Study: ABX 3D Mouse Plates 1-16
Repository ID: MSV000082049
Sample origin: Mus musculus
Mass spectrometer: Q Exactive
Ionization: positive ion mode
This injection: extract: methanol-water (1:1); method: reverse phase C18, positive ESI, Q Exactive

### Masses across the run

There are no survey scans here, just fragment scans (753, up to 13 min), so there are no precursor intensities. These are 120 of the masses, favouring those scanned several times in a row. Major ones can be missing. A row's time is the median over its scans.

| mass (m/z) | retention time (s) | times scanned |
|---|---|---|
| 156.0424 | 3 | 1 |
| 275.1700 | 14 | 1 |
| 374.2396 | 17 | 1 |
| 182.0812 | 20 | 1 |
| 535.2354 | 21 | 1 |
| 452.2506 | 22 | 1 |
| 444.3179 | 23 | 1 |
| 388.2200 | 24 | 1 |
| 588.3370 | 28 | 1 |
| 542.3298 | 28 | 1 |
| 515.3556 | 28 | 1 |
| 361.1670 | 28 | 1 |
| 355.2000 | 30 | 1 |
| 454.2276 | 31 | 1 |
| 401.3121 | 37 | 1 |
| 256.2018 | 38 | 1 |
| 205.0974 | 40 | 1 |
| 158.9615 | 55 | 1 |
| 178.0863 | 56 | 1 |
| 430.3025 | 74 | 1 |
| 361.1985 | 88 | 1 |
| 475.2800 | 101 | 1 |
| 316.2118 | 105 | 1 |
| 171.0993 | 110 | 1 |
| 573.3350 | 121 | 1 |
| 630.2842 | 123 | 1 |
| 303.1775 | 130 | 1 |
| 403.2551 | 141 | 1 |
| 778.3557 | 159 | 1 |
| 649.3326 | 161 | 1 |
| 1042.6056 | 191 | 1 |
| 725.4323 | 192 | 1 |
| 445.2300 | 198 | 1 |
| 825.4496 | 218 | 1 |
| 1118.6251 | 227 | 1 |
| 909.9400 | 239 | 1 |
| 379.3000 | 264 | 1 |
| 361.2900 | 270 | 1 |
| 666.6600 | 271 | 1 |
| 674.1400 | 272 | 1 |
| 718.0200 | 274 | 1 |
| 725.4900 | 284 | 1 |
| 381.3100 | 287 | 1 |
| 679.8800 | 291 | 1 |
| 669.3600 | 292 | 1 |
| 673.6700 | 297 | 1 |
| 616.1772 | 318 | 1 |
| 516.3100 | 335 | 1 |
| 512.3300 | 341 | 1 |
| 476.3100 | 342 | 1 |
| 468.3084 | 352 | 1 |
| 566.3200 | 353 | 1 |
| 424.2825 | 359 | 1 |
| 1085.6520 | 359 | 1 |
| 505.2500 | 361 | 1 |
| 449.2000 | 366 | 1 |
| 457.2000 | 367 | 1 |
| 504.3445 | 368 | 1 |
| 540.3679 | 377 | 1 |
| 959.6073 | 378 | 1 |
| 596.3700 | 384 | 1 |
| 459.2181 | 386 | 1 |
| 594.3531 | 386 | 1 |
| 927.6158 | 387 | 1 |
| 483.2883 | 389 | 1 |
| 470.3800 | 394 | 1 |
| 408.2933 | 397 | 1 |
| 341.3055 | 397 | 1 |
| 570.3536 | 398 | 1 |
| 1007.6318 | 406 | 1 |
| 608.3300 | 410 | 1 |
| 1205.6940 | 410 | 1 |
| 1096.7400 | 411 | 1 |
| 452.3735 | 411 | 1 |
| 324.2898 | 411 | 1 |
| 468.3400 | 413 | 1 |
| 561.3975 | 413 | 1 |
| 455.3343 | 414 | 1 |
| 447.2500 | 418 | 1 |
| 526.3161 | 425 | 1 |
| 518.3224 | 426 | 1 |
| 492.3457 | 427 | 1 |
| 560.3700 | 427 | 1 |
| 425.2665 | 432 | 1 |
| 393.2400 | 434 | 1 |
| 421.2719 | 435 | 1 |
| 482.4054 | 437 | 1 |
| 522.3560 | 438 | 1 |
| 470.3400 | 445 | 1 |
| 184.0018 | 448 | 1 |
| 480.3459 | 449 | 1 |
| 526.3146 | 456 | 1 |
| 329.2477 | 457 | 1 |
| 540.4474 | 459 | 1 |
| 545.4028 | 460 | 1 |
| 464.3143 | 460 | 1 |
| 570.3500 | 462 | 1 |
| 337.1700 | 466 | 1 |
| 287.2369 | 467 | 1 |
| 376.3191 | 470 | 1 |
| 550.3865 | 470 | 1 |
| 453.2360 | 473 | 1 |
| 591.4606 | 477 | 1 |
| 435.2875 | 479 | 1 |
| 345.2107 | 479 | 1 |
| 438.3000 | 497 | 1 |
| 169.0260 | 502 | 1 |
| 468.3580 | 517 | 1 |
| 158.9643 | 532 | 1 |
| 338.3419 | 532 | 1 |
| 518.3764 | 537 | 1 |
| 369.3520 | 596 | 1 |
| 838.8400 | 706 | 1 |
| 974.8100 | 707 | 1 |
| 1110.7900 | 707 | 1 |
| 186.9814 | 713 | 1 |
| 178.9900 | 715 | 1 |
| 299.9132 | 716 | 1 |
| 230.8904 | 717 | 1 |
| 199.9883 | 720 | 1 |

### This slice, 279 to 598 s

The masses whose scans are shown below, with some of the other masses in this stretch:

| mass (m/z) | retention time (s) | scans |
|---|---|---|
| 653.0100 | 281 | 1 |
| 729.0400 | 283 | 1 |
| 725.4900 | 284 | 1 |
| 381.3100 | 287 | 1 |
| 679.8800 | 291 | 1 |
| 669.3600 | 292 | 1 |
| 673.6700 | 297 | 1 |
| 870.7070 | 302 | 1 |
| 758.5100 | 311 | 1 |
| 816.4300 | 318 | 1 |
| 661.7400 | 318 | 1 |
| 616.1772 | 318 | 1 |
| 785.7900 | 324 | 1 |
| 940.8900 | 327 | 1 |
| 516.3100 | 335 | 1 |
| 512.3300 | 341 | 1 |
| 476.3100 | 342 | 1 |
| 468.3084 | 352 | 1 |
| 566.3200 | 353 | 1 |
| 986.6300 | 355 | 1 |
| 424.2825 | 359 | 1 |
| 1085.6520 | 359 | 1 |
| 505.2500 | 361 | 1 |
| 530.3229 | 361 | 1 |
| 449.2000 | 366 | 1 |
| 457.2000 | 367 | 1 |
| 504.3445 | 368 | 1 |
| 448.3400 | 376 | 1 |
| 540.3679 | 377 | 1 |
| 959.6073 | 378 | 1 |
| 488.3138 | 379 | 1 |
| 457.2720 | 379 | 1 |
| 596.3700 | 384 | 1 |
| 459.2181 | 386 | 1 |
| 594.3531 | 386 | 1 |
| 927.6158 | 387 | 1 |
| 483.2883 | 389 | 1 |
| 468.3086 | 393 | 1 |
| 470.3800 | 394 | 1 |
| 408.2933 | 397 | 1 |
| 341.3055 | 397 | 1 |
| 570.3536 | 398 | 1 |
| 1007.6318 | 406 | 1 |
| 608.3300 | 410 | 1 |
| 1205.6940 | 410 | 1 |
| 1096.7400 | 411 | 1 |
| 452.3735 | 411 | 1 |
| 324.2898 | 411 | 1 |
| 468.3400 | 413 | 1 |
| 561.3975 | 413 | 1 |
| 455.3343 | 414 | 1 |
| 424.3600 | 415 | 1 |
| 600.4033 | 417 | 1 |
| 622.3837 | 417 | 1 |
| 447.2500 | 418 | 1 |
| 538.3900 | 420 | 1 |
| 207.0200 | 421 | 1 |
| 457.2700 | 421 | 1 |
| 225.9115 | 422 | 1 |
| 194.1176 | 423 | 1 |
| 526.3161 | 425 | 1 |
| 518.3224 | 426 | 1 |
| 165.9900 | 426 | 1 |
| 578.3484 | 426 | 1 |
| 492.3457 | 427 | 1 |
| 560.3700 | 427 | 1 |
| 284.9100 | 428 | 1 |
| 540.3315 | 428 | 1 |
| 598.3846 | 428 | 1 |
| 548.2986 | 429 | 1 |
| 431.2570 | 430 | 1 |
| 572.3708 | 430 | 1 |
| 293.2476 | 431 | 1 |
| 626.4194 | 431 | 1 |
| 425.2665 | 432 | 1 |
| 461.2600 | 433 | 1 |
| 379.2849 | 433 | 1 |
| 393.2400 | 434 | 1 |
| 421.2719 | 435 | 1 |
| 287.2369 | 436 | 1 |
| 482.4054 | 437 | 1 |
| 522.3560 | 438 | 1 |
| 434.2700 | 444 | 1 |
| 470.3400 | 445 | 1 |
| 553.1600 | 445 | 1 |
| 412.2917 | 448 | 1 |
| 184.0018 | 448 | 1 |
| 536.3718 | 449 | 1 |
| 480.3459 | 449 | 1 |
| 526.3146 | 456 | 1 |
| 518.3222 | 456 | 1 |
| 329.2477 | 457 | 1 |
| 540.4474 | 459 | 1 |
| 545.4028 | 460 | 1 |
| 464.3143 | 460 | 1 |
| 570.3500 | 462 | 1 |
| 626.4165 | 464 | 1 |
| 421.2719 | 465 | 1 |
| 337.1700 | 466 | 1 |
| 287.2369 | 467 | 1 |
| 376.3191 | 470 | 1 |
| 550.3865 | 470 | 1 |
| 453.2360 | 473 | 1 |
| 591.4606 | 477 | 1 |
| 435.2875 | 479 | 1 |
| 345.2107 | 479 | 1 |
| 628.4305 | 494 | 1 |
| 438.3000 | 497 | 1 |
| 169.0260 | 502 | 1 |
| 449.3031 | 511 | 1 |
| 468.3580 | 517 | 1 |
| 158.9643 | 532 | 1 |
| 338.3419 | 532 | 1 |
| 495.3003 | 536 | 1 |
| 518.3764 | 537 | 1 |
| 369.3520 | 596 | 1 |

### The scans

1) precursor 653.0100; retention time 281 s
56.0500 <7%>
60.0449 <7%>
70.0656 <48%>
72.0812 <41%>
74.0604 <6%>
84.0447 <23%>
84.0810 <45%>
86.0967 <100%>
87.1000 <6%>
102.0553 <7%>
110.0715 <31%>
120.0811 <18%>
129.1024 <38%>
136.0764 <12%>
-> By mass alone: 136.0764 C8H10NO+, 129.1024 C6H13N2O+, 120.0811 C8H10N+, 110.0715 C5H8N3+, 102.0553 C4H8NO2+, 86.0967 C5H12N+, 84.0810 C5H10N+, 84.0447 C4H6NO+, 74.0604 C3H8NO+, 72.0812 C4H10N+, 70.0656 C4H8N+, 60.0449 C2H6NO+, 56.0500 C3H6N+.

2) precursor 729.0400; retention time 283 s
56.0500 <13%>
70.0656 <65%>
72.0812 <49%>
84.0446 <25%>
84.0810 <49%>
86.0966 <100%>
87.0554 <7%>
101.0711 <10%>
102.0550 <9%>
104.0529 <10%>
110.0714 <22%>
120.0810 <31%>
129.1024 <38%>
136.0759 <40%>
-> By mass alone: 136.0759 C8H10NO+, 129.1024 C6H13N2O+, 120.0810 C8H10N+, 110.0714 C5H8N3+, 102.0550 C4H8NO2+, 101.0711 C4H9N2O+, 87.0554 C3H7N2O+, 86.0966 C5H12N+, 84.0810 C5H10N+, 84.0446 C4H6NO+, 72.0812 C4H10N+, 70.0656 C4H8N+, 56.0500 C3H6N+.

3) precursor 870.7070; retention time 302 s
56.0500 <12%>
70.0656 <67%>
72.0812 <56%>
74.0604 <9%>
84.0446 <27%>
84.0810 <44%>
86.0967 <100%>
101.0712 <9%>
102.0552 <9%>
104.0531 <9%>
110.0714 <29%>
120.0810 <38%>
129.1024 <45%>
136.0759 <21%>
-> By mass alone: 136.0759 C8H10NO+, 129.1024 C6H13N2O+, 120.0810 C8H10N+, 110.0714 C5H8N3+, 102.0552 C4H8NO2+, 101.0712 C4H9N2O+, 86.0967 C5H12N+, 84.0810 C5H10N+, 84.0446 C4H6NO+, 74.0604 C3H8NO+, 72.0812 C4H10N+, 70.0656 C4H8N+, 56.0500 C3H6N+.

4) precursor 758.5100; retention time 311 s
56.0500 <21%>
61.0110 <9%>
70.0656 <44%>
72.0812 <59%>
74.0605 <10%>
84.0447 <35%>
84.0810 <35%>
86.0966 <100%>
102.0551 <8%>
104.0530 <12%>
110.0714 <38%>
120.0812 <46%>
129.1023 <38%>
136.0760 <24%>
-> By mass alone: 136.0760 C8H10NO+, 129.1023 C6H13N2O+, 120.0812 C8H10N+, 110.0714 C5H8N3+, 102.0551 C4H8NO2+, 86.0966 C5H12N+, 84.0810 C5H10N+, 84.0447 C4H6NO+, 74.0605 C3H8NO+, 72.0812 C4H10N+, 70.0656 C4H8N+, 56.0500 C3H6N+.

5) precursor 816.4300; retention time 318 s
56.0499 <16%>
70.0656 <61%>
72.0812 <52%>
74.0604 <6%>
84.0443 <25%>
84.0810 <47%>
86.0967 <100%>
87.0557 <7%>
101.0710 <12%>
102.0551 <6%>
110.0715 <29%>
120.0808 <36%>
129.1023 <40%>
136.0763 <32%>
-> By mass alone: 136.0763 C8H10NO+, 129.1023 C6H13N2O+, 120.0808 C8H10N+, 110.0715 C5H8N3+, 102.0551 C4H8NO2+, 101.0710 C4H9N2O+, 87.0557 C3H7N2O+, 86.0967 C5H12N+, 84.0810 C5H10N+, 84.0443 C4H6NO+, 74.0604 C3H8NO+, 72.0812 C4H10N+, 70.0656 C4H8N+, 56.0499 C3H6N+.

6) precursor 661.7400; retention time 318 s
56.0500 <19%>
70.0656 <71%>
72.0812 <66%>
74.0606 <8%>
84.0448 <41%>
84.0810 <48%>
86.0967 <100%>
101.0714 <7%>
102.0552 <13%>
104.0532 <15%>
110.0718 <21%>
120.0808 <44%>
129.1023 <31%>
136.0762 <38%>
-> By mass alone: 136.0762 C8H10NO+, 129.1023 C6H13N2O+, 120.0808 C8H10N+, 102.0552 C4H8NO2+, 101.0714 C4H9N2O+, 86.0967 C5H12N+, 84.0810 C5H10N+, 84.0448 C4H6NO+, 74.0606 C3H8NO+, 72.0812 C4H10N+, 70.0656 C4H8N+, 56.0500 C3H6N+.

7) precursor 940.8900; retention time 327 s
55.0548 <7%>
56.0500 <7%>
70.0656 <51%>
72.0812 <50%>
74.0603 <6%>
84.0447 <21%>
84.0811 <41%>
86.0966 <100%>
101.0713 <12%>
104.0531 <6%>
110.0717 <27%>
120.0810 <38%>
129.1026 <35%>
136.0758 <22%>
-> By mass alone: 136.0758 C8H10NO+, 129.1026 C6H13N2O+, 120.0810 C8H10N+, 110.0717 C5H8N3+, 101.0713 C4H9N2O+, 86.0966 C5H12N+, 84.0811 C5H10N+, 84.0447 C4H6NO+, 74.0603 C3H8NO+, 72.0812 C4H10N+, 70.0656 C4H8N+, 56.0500 C3H6N+, 55.0548 C4H7+.

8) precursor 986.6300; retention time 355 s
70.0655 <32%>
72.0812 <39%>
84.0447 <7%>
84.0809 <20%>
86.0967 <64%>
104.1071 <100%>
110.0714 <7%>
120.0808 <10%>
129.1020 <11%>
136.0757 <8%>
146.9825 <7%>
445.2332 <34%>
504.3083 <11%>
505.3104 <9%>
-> By mass alone: 136.0757 C8H10NO+, 120.0808 C8H10N+, 110.0714 C5H8N3+, 104.1071 C5H14NO+, 86.0967 C5H12N+, 84.0809 C5H10N+, 84.0447 C4H6NO+, 72.0812 C4H10N+, 70.0655 C4H8N+.

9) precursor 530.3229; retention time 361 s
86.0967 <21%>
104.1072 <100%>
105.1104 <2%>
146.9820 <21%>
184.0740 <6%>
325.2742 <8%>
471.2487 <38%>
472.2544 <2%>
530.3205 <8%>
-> Composition C25H50NNaO7P+; not identified further. Likely class: Glycerophospholipids.
Peaks: 86.0967 = C5H12N+; 104.1072 = C5H14NO+; 146.9820 = C2H5NaO4P+; 325.2742 = C20H37O3+; 471.2487 = C22H41NaO7P+ (C3H9N lost); 530.3205 = C25H50NNaO7P+ precursor

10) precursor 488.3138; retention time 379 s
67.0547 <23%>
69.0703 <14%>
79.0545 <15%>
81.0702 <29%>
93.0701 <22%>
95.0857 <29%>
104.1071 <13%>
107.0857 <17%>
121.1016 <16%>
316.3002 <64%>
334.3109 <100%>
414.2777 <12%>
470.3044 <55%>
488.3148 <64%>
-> C25H47NO6P+; most likely C25H46NO6P as [M+H]+. No structure assigned.
Peaks: 67.0547 = C5H7+; 69.0703 = C5H9+; 79.0545 = C6H7+; 81.0702 = C6H9+; 93.0701 = C7H9+; 95.0857 = C7H11+; 104.1071 = C5H14NO+; 107.0857 = C8H11+; 121.1016 = C9H13+; 316.3002 = C22H38N+; 334.3109 = C22H40NO+; 414.2777 = C22H41NO4P+ (C3H6O2 lost); 470.3044 = C25H45NO5P+ (H2O lost); 488.3148 = C25H47NO6P+ precursor
Structure candidates for C25H46NO6P [M+H]+, most likely first: 0.14 CCCCCC=CCC=CCC=CCC=CCCCCNCCOP(=O)(O)OCC(O)CO (in silico); 0.06 CCCCCC=CCC=CCCCCCCCCC#COCC(O)COP(=O)(O)OCCN; 0.80 none of these

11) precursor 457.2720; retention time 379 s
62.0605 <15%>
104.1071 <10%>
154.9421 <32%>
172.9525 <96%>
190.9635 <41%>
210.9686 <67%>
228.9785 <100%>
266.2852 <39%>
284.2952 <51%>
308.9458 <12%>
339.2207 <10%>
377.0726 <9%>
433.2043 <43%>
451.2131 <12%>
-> By mass alone: 104.1071 C5H14NO+, 62.0605 C2H8NO+.

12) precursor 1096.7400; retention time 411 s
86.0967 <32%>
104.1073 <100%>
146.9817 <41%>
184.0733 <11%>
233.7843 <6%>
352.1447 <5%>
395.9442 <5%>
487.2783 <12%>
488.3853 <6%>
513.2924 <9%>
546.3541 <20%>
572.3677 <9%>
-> By mass alone: 104.1073 C5H14NO+, 86.0967 C5H12N+.

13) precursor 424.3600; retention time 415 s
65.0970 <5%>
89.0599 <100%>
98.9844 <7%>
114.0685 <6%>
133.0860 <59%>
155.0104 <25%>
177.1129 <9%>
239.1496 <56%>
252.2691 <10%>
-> By mass alone: 133.0860 C6H13O3+, 89.0599 C4H9O2+.

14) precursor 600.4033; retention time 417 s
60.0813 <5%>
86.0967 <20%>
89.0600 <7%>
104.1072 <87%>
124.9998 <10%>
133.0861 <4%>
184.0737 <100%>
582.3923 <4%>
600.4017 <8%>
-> Level 3: LPC 24:4 | C32H58NO7P | [M+H]+.
Peaks: 60.0813 = C3H10N+; 86.0967 = C5H12N+; 104.1072 = C5H14NO+; 124.9998 = C2H6O4P+; 184.0737 = C5H15NO4P+; 600.4017 = C32H59NO7P+ precursor

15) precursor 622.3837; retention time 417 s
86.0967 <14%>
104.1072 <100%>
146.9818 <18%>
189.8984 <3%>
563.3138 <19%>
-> Appears at about the same time as scan 14, and together they fit one molecule, C32H58NO7P, as [M+H]+ there and [M+Na]+ here. A weak lead: LPC 24:4, C32H58NO7P, [M+Na]+.
Peaks: 86.0967 = C5H12N+; 104.1072 = C5H14NO+; 146.9818 = C2H5NaO4P+; 563.3138 = C29H49NaO7P+ (C3H9N lost)

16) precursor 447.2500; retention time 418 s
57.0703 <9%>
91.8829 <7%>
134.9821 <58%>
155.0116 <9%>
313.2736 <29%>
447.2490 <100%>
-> C20H41NaO7P+; most likely C20H41O7P as [M+Na]+. No structure assigned. A better scan would help confirm this.
Peaks: 57.0703 = C4H9+; 134.9821 = CH5NaO4P+; 313.2736 = C19H37O3+; 447.2490 = C20H41NaO7P+ precursor
Structure candidates for C20H41O7P [M+Na]+, most likely first: 0.50 CCCCCCCCCCCCCCCC(=O)OCC(O)COP(=O)(O)OC; 0.03 CCCCCCCCCCCCCCCC(=O)OC(CO)COP(=O)(O)OC (in silico); 0.47 none of these

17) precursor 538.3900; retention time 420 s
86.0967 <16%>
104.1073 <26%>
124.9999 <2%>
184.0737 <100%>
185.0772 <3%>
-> A weak lead: LPC 19:0, C27H56NO7P, [M+H]+.
Peaks: 86.0967 = C5H12N+; 104.1073 = C5H14NO+; 184.0737 = C5H15NO4P+

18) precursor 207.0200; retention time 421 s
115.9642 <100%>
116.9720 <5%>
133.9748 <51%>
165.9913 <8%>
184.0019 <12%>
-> Likely inorganic or metal-containing ion. A better scan would help confirm this.

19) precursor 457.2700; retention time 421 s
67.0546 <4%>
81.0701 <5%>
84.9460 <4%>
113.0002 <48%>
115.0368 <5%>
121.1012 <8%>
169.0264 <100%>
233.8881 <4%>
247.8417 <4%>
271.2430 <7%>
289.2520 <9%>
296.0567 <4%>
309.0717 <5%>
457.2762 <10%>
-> C22H43NaO6P+; most likely C22H43O6P as [M+Na]+. No structure assigned. Another ion of the same compound would help confirm this.
Peaks: 81.0701 = C6H9+; 115.0368 = C3H8NaO3+; 121.1012 = C9H13+; 271.2430 = C20H31+; 289.2520 = C20H33O+

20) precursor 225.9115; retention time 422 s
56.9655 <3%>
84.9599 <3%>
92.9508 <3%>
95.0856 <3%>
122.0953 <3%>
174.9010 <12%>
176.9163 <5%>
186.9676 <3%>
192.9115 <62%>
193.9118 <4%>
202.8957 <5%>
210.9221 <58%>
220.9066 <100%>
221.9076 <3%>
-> Likely inorganic or metal-containing ion.

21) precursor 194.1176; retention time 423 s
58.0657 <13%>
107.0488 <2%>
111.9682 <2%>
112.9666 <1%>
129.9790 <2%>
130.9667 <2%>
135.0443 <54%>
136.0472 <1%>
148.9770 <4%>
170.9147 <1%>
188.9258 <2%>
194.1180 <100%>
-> [M]+ of C11H16NO2; best candidate, uncertain: (4-carboxyphenyl)methyl-trimethylazanium, C[N+](C)(C)Cc1ccc(C(=O)O)cc1.
Peaks: 58.0657 = C3H8N+; 135.0443 = C8H7O2+ (C3H9N lost); 194.1180 = C11H16NO2+ precursor
Structure candidates for C11H16NO2 [M]+, most likely first: 0.57 (4-carboxyphenyl)methyl-trimethylazanium, C[N+](C)(C)Cc1ccc(C(=O)O)cc1; 0.06 (3-carboxyphenyl)methyl-trimethylazanium, C[N+](C)(C)Cc1cccc(C(=O)O)c1; 0.37 none of these

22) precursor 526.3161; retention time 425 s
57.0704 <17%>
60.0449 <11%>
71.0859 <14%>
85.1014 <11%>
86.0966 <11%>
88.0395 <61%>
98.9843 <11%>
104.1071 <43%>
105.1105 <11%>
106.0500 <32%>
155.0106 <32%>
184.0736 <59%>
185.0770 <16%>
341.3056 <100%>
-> A weak lead: LPS 18:0, C24H48NO9P, [M+H]+.
Peaks: 57.0704 = C4H9+; 60.0449 = C2H6NO+; 71.0859 = C5H11+; 85.1014 = C6H13+; 86.0966 = C5H12N+; 88.0395 = C3H6NO2+; 98.9843 = H4O4P+; 104.1071 = C5H14NO+; 106.0500 = C3H8NO3+; 155.0106 = C3H8O5P+; 184.0736 = C5H15NO4P+; 341.3056 = C21H41O3+

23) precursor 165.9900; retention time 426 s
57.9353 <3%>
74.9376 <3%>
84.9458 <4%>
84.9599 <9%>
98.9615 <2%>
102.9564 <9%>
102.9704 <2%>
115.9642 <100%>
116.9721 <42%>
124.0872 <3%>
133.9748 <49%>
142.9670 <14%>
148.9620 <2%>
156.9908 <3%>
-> Likely inorganic or metal-containing ion.

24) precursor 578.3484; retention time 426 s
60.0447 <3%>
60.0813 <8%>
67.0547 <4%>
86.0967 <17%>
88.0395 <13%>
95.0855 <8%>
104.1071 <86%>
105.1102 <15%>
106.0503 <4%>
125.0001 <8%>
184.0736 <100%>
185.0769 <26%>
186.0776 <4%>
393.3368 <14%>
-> Probably PC 20:2;O, C28H52NO9P, as [M+H]+.
Peaks: 60.0813 = C3H10N+; 86.0967 = C5H12N+; 88.0395 = C3H6NO2+; 95.0855 = C7H11+; 104.1071 = C5H14NO+; 106.0503 = C3H8NO3+; 125.0001 = C2H6O4P+; 184.0736 = C5H15NO4P+; 393.3368 = C25H45O3+

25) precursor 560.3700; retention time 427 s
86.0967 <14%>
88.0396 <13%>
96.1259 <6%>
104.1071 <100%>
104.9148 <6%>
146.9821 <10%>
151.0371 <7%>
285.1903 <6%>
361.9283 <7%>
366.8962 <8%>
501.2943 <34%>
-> Probably LPC 19:0, C27H56NO7P, as [M+Na]+.
Peaks: 86.0967 = C5H12N+; 88.0396 = C3H6NO2+; 104.1071 = C5H14NO+; 146.9821 = C2H5NaO4P+; 501.2943 = C24H47NaO7P+ (C3H9N lost)

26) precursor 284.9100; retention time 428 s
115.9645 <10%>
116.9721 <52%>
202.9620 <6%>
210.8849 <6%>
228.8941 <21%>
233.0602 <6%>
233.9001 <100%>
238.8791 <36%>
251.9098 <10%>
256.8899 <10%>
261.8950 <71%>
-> Likely inorganic or metal-containing ion.

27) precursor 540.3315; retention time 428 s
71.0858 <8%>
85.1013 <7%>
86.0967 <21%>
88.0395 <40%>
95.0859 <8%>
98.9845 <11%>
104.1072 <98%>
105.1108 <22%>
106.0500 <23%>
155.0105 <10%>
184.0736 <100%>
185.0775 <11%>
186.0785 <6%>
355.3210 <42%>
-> A weak lead: LPS 19:0, C25H50NO9P, [M+H]+.
Peaks: 71.0858 = C5H11+; 85.1013 = C6H13+; 86.0967 = C5H12N+; 88.0395 = C3H6NO2+; 95.0859 = C7H11+; 98.9845 = H4O4P+; 104.1072 = C5H14NO+; 106.0500 = C3H8NO3+; 155.0105 = C3H8O5P+; 184.0736 = C5H15NO4P+; 355.3210 = C22H43O3+

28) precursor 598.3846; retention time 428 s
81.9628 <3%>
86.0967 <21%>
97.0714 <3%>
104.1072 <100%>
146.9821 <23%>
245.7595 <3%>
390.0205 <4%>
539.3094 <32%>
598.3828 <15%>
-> Probably PC O-22:2, C30H58NO7P, as [M+Na]+.
Peaks: 86.0967 = C5H12N+; 104.1072 = C5H14NO+; 146.9821 = C2H5NaO4P+; 598.3828 = C30H58NNaO7P+ precursor

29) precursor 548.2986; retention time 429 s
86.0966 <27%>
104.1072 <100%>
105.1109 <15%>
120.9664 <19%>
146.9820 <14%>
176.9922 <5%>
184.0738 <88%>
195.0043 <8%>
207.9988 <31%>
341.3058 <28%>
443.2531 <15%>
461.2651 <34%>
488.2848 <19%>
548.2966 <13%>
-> Elutes with scan 22, and the two masses fit one molecule, C24H48NO9P, as [M+H]+ there and [M+Na]+ here. A weak lead: LPS 18:0, C24H48NO9P, [M+Na]+.
Peaks: 86.0966 = C5H12N+; 104.1072 = C5H14NO+; 146.9820 = C2H5NaO4P+; 176.9922 = C3H7NaO5P+; 207.9988 = C3H8NNaO6P+; 341.3058 = C21H41O3+; 443.2531 = C21H41NaO6P+; 548.2966 = C24H48NNaO9P+ precursor

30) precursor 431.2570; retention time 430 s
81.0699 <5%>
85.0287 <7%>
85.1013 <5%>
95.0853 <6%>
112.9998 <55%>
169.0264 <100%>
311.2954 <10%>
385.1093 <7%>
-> Candidate ion formulas, none certain: C22H40O6P+ 0.27. By mass alone: 95.0853 C7H11+, 85.1013 C6H13+, 85.0287 C4H5O2+, 81.0699 C6H9+.

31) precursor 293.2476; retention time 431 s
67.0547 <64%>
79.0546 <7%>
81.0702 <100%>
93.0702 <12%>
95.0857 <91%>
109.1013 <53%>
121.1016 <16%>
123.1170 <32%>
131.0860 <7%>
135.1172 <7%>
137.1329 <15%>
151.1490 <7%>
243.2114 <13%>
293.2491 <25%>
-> A weak lead: FA 18:3 methyl ester, C19H32O2, [M+H]+.
Peaks: 67.0547 = C5H7+; 79.0546 = C6H7+; 81.0702 = C6H9+; 93.0702 = C7H9+; 95.0857 = C7H11+; 109.1013 = C8H13+; 121.1016 = C9H13+; 123.1170 = C9H15+; 131.0860 = C10H11+; 135.1172 = C10H15+; 137.1329 = C10H17+; 151.1490 = C11H19+; 243.2114 = C18H27+; 293.2491 = C19H33O2+ precursor

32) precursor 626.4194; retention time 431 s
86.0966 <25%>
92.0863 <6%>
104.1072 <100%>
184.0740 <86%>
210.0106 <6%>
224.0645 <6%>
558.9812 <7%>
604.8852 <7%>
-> Probably LPC 26:5, C34H60NO7P, as [M+H]+.
Peaks: 86.0966 = C5H12N+; 104.1072 = C5H14NO+; 184.0740 = C5H15NO4P+

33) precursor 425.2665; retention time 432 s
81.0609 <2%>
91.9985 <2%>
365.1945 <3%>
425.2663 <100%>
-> Best ion formula, uncertain: C20H42O7P+. A better scan would help confirm this.

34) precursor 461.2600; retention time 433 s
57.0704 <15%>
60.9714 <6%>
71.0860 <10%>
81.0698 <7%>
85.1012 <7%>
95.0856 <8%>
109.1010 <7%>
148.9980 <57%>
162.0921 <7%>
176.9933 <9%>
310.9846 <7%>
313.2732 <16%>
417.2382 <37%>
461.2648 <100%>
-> By mass alone: 109.1010 C8H13+, 95.0856 C7H11+, 85.1012 C6H13+, 81.0698 C6H9+, 71.0860 C5H11+, 57.0704 C4H9+.

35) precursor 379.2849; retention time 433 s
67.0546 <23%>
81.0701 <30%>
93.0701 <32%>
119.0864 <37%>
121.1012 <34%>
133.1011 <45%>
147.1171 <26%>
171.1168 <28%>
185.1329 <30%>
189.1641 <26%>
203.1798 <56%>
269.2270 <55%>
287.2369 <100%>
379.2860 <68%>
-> C23H39O4+; most likely C23H38O4 as [M+H]+. No structure assigned. Likely class: Glycerolipids.
Peaks: 67.0546 = C5H7+; 81.0701 = C6H9+; 93.0701 = C7H9+; 119.0864 = C9H11+; 121.1012 = C9H13+; 133.1011 = C10H13+; 147.1171 = C11H15+; 171.1168 = C13H15+; 185.1329 = C14H17+; 189.1641 = C14H21+; 203.1798 = C15H23+; 269.2270 = C20H29+; 287.2369 = C20H31O+ (C3H8O3 lost); 379.2860 = C23H39O4+ precursor

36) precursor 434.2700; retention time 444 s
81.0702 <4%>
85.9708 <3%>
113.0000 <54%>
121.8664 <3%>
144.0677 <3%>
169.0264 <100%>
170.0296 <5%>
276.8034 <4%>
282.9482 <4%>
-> [M+Na]+ of FA 18:2 amide of methionine, C23H41NO3S. Another ion of the same compound would help confirm this.

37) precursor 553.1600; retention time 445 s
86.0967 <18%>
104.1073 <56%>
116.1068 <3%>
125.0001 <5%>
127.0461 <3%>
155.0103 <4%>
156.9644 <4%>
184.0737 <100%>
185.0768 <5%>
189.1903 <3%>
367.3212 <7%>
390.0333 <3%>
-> By mass alone: 104.1073 C5H14NO+, 86.0967 C5H12N+.

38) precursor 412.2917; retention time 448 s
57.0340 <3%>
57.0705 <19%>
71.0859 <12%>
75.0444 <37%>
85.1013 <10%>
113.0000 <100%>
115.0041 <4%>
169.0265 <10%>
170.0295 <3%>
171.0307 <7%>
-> By mass alone: 85.1013 C6H13+, 75.0444 C3H7O2+, 71.0859 C5H11+, 57.0705 C4H9+.

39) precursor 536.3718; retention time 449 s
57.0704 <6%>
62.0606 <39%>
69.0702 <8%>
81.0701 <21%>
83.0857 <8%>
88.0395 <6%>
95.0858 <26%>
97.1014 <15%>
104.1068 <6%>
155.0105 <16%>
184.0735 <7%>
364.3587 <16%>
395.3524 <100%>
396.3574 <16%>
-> Composition C27H55NO7P+; not identified further. Likely class: Glycerophospholipids.
Peaks: 57.0704 = C4H9+; 62.0606 = C2H8NO+; 69.0702 = C5H9+; 81.0701 = C6H9+; 83.0857 = C6H11+; 88.0395 = C3H6NO2+; 95.0858 = C7H11+; 97.1014 = C7H13+; 104.1068 = C5H14NO+; 155.0105 = C3H8O5P+; 184.0735 = C5H15NO4P+; 364.3587 = C24H46NO+; 395.3524 = C25H47O3+

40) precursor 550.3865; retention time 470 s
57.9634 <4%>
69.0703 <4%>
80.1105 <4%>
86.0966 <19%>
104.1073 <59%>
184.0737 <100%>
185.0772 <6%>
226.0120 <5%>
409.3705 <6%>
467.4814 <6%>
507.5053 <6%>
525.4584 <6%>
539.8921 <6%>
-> Composition C28H57NO7P+; not identified further. Likely class: Glycerophospholipids.
Peaks: 86.0966 = C5H12N+; 104.1073 = C5H14NO+; 184.0737 = C5H15NO4P+; 226.0120 = C5H9NO7P+

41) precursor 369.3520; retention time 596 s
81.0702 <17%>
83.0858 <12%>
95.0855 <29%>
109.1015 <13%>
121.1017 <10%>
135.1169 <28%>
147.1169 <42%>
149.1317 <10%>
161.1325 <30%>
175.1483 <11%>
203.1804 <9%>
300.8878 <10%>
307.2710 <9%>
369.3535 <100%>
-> Tentatively 5-beta-cholestan-3-beta,6-beta-diol, CC(C)CCCC(C)C1CCC2C3CC(O)C4CC(O)CCC4(C)C3CCC12C or a related isomer (C27H48O2, [M+H-2H2O]+).
Peaks: 81.0702 = C6H9+; 83.0858 = C6H11+; 95.0855 = C7H11+; 109.1015 = C8H13+; 121.1017 = C9H13+; 135.1169 = C10H15+; 147.1169 = C11H15+; 149.1317 = C11H17+; 161.1325 = C12H17+; 175.1483 = C13H19+; 203.1804 = C15H23+; 369.3535 = C27H45+ precursor

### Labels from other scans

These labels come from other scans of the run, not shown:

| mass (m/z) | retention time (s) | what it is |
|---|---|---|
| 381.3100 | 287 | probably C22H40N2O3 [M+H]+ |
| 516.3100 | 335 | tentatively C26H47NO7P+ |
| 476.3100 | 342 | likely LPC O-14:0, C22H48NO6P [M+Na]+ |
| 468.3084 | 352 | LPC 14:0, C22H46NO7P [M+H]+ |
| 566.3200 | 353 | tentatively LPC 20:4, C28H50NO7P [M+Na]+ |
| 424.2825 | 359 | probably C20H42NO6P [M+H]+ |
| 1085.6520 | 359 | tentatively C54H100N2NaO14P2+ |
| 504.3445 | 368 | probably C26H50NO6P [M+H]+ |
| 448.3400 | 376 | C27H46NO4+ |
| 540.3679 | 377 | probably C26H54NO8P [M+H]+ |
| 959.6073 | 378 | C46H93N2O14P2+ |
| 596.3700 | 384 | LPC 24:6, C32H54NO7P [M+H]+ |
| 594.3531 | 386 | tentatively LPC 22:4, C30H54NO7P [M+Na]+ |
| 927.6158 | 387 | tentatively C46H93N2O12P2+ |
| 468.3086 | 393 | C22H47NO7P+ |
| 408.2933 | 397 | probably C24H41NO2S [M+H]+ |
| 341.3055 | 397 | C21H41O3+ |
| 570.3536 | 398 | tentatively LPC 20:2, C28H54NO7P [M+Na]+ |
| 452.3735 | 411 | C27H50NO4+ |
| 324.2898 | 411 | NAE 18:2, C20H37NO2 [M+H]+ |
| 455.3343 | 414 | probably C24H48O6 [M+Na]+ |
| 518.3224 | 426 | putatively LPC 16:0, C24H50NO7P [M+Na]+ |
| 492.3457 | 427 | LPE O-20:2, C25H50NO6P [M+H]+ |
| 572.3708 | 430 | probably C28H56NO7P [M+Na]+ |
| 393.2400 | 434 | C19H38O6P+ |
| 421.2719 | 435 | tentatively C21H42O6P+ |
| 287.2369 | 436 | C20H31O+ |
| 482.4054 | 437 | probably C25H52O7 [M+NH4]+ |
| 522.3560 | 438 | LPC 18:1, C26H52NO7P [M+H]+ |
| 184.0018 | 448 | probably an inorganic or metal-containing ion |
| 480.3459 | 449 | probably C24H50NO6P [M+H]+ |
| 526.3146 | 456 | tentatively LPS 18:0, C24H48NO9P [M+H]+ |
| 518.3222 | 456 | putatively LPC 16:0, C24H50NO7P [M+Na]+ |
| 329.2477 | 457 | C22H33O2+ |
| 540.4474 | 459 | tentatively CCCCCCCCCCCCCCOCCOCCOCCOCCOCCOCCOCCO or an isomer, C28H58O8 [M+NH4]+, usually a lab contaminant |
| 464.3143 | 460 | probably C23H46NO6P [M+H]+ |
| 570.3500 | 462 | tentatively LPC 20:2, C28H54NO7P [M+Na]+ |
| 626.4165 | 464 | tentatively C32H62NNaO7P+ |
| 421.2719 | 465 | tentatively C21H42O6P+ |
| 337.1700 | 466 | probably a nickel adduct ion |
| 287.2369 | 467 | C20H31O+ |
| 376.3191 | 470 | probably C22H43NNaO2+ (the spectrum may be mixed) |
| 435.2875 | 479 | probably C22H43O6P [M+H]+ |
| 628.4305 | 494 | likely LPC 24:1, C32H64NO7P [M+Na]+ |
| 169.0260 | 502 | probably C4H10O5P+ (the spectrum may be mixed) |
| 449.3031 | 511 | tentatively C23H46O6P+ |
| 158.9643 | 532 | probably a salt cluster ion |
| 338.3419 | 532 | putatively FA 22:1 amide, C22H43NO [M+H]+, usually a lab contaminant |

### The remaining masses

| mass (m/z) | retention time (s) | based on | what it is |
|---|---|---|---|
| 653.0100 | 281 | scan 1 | unknown |
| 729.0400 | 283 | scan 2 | unknown |
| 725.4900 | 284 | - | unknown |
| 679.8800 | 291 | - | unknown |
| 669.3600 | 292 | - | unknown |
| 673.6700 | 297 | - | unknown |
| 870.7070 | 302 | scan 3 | unknown |
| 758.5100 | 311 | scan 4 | unknown |
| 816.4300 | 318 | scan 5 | unknown |
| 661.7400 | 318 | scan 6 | unknown |
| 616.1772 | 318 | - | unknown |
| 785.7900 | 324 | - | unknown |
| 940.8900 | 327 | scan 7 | unknown |
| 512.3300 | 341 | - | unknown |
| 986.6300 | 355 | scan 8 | unknown |
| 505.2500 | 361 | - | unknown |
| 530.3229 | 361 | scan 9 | C25H50NNaO7P+ |
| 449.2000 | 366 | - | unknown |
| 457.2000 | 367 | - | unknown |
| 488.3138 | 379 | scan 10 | probably C25H46NO6P [M+H]+ |
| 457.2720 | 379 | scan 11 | unknown |
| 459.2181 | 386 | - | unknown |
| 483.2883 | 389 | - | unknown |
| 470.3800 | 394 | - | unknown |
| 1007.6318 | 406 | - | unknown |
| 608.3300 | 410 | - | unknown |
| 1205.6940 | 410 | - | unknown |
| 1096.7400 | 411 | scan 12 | unknown |
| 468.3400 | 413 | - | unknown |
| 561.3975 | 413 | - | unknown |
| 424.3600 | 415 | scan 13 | unknown |
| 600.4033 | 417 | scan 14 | LPC 24:4, C32H58NO7P [M+H]+ |
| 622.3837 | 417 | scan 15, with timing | probably [M+Na]+ of the molecule that gives 600.4033 (LPC 24:4) |
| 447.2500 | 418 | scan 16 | probably C20H41O7P [M+Na]+ |
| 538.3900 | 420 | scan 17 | tentatively LPC 19:0, C27H56NO7P [M+H]+ |
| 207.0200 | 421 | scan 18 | probably an inorganic or metal-containing ion |
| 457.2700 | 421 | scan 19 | probably C22H43O6P [M+Na]+ |
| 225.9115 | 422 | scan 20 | probably an inorganic or metal-containing ion |
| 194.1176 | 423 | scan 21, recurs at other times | tentatively (4-carboxyphenyl)methyl-trimethylazanium, C11H16NO2 [M]+, usually a lab contaminant (perhaps background, or a peak's tail) |
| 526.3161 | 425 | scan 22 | tentatively LPS 18:0, C24H48NO9P [M+H]+ |
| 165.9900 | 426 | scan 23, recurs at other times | probably an inorganic or metal-containing ion (perhaps background, or a peak's tail) |
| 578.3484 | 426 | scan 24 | likely PC 20:2;O, C28H52NO9P [M+H]+ |
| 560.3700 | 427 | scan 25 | likely LPC 19:0, C27H56NO7P [M+Na]+ |
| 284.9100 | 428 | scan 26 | probably an inorganic or metal-containing ion |
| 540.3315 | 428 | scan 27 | tentatively LPS 19:0, C25H50NO9P [M+H]+ |
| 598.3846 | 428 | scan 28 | likely PC O-22:2, C30H58NO7P [M+Na]+ |
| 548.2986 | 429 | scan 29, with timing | probably [M+Na]+ of the molecule that gives 526.3161 (tentatively LPS 18:0) |
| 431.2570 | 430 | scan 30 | unknown |
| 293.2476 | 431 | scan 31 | tentatively FA 18:3 methyl ester, C19H32O2 [M+H]+ |
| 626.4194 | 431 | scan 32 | likely LPC 26:5, C34H60NO7P [M+H]+ |
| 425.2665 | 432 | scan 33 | tentatively C20H42O7P+ |
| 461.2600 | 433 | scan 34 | unknown |
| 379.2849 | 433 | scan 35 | probably C23H38O4 [M+H]+ |
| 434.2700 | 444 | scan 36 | likely FA 18:2 amide of methionine, C23H41NO3S [M+Na]+ |
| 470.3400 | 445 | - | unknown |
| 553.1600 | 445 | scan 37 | unknown |
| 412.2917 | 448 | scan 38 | unknown |
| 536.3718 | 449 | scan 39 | C27H55NO7P+ |
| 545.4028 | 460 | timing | probably [M+Na]+ of the molecule that gives 540.4474 (tentatively CCCCCCCCCCCCCCOCCOCCOCCOCCOCCOCCOCCO or an isomer), usually a lab contaminant |
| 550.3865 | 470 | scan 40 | C28H57NO7P+ |
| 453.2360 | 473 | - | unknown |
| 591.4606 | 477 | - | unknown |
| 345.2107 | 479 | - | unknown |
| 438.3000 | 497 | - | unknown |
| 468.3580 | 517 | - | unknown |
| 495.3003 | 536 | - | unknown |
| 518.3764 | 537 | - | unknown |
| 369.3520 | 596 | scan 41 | tentatively 5-beta-cholestan-3-beta,6-beta-diol or an isomer, C27H48O2 [M+H-2H2O]+ |

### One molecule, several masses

- At 417 s, 2 masses probably come from one molecule, LPC 24:4 (C32H58NO7P): 600.4033 [M+H]+ and 622.3837 [M+Na]+.
- At 425 s, 2 masses probably come from one molecule, tentatively LPS 18:0 (C24H48NO9P): 526.3161 [M+H]+ and 548.2986 [M+Na]+.
- At 459 s, 2 masses probably come from one molecule, tentatively CCCCCCCCCCCCCCOCCOCCOCCOCCOCCOCCOCCO or an isomer (C28H58O8), usually a lab contaminant: 540.4474 [M+NH4]+ and 545.4028 [M+Na]+.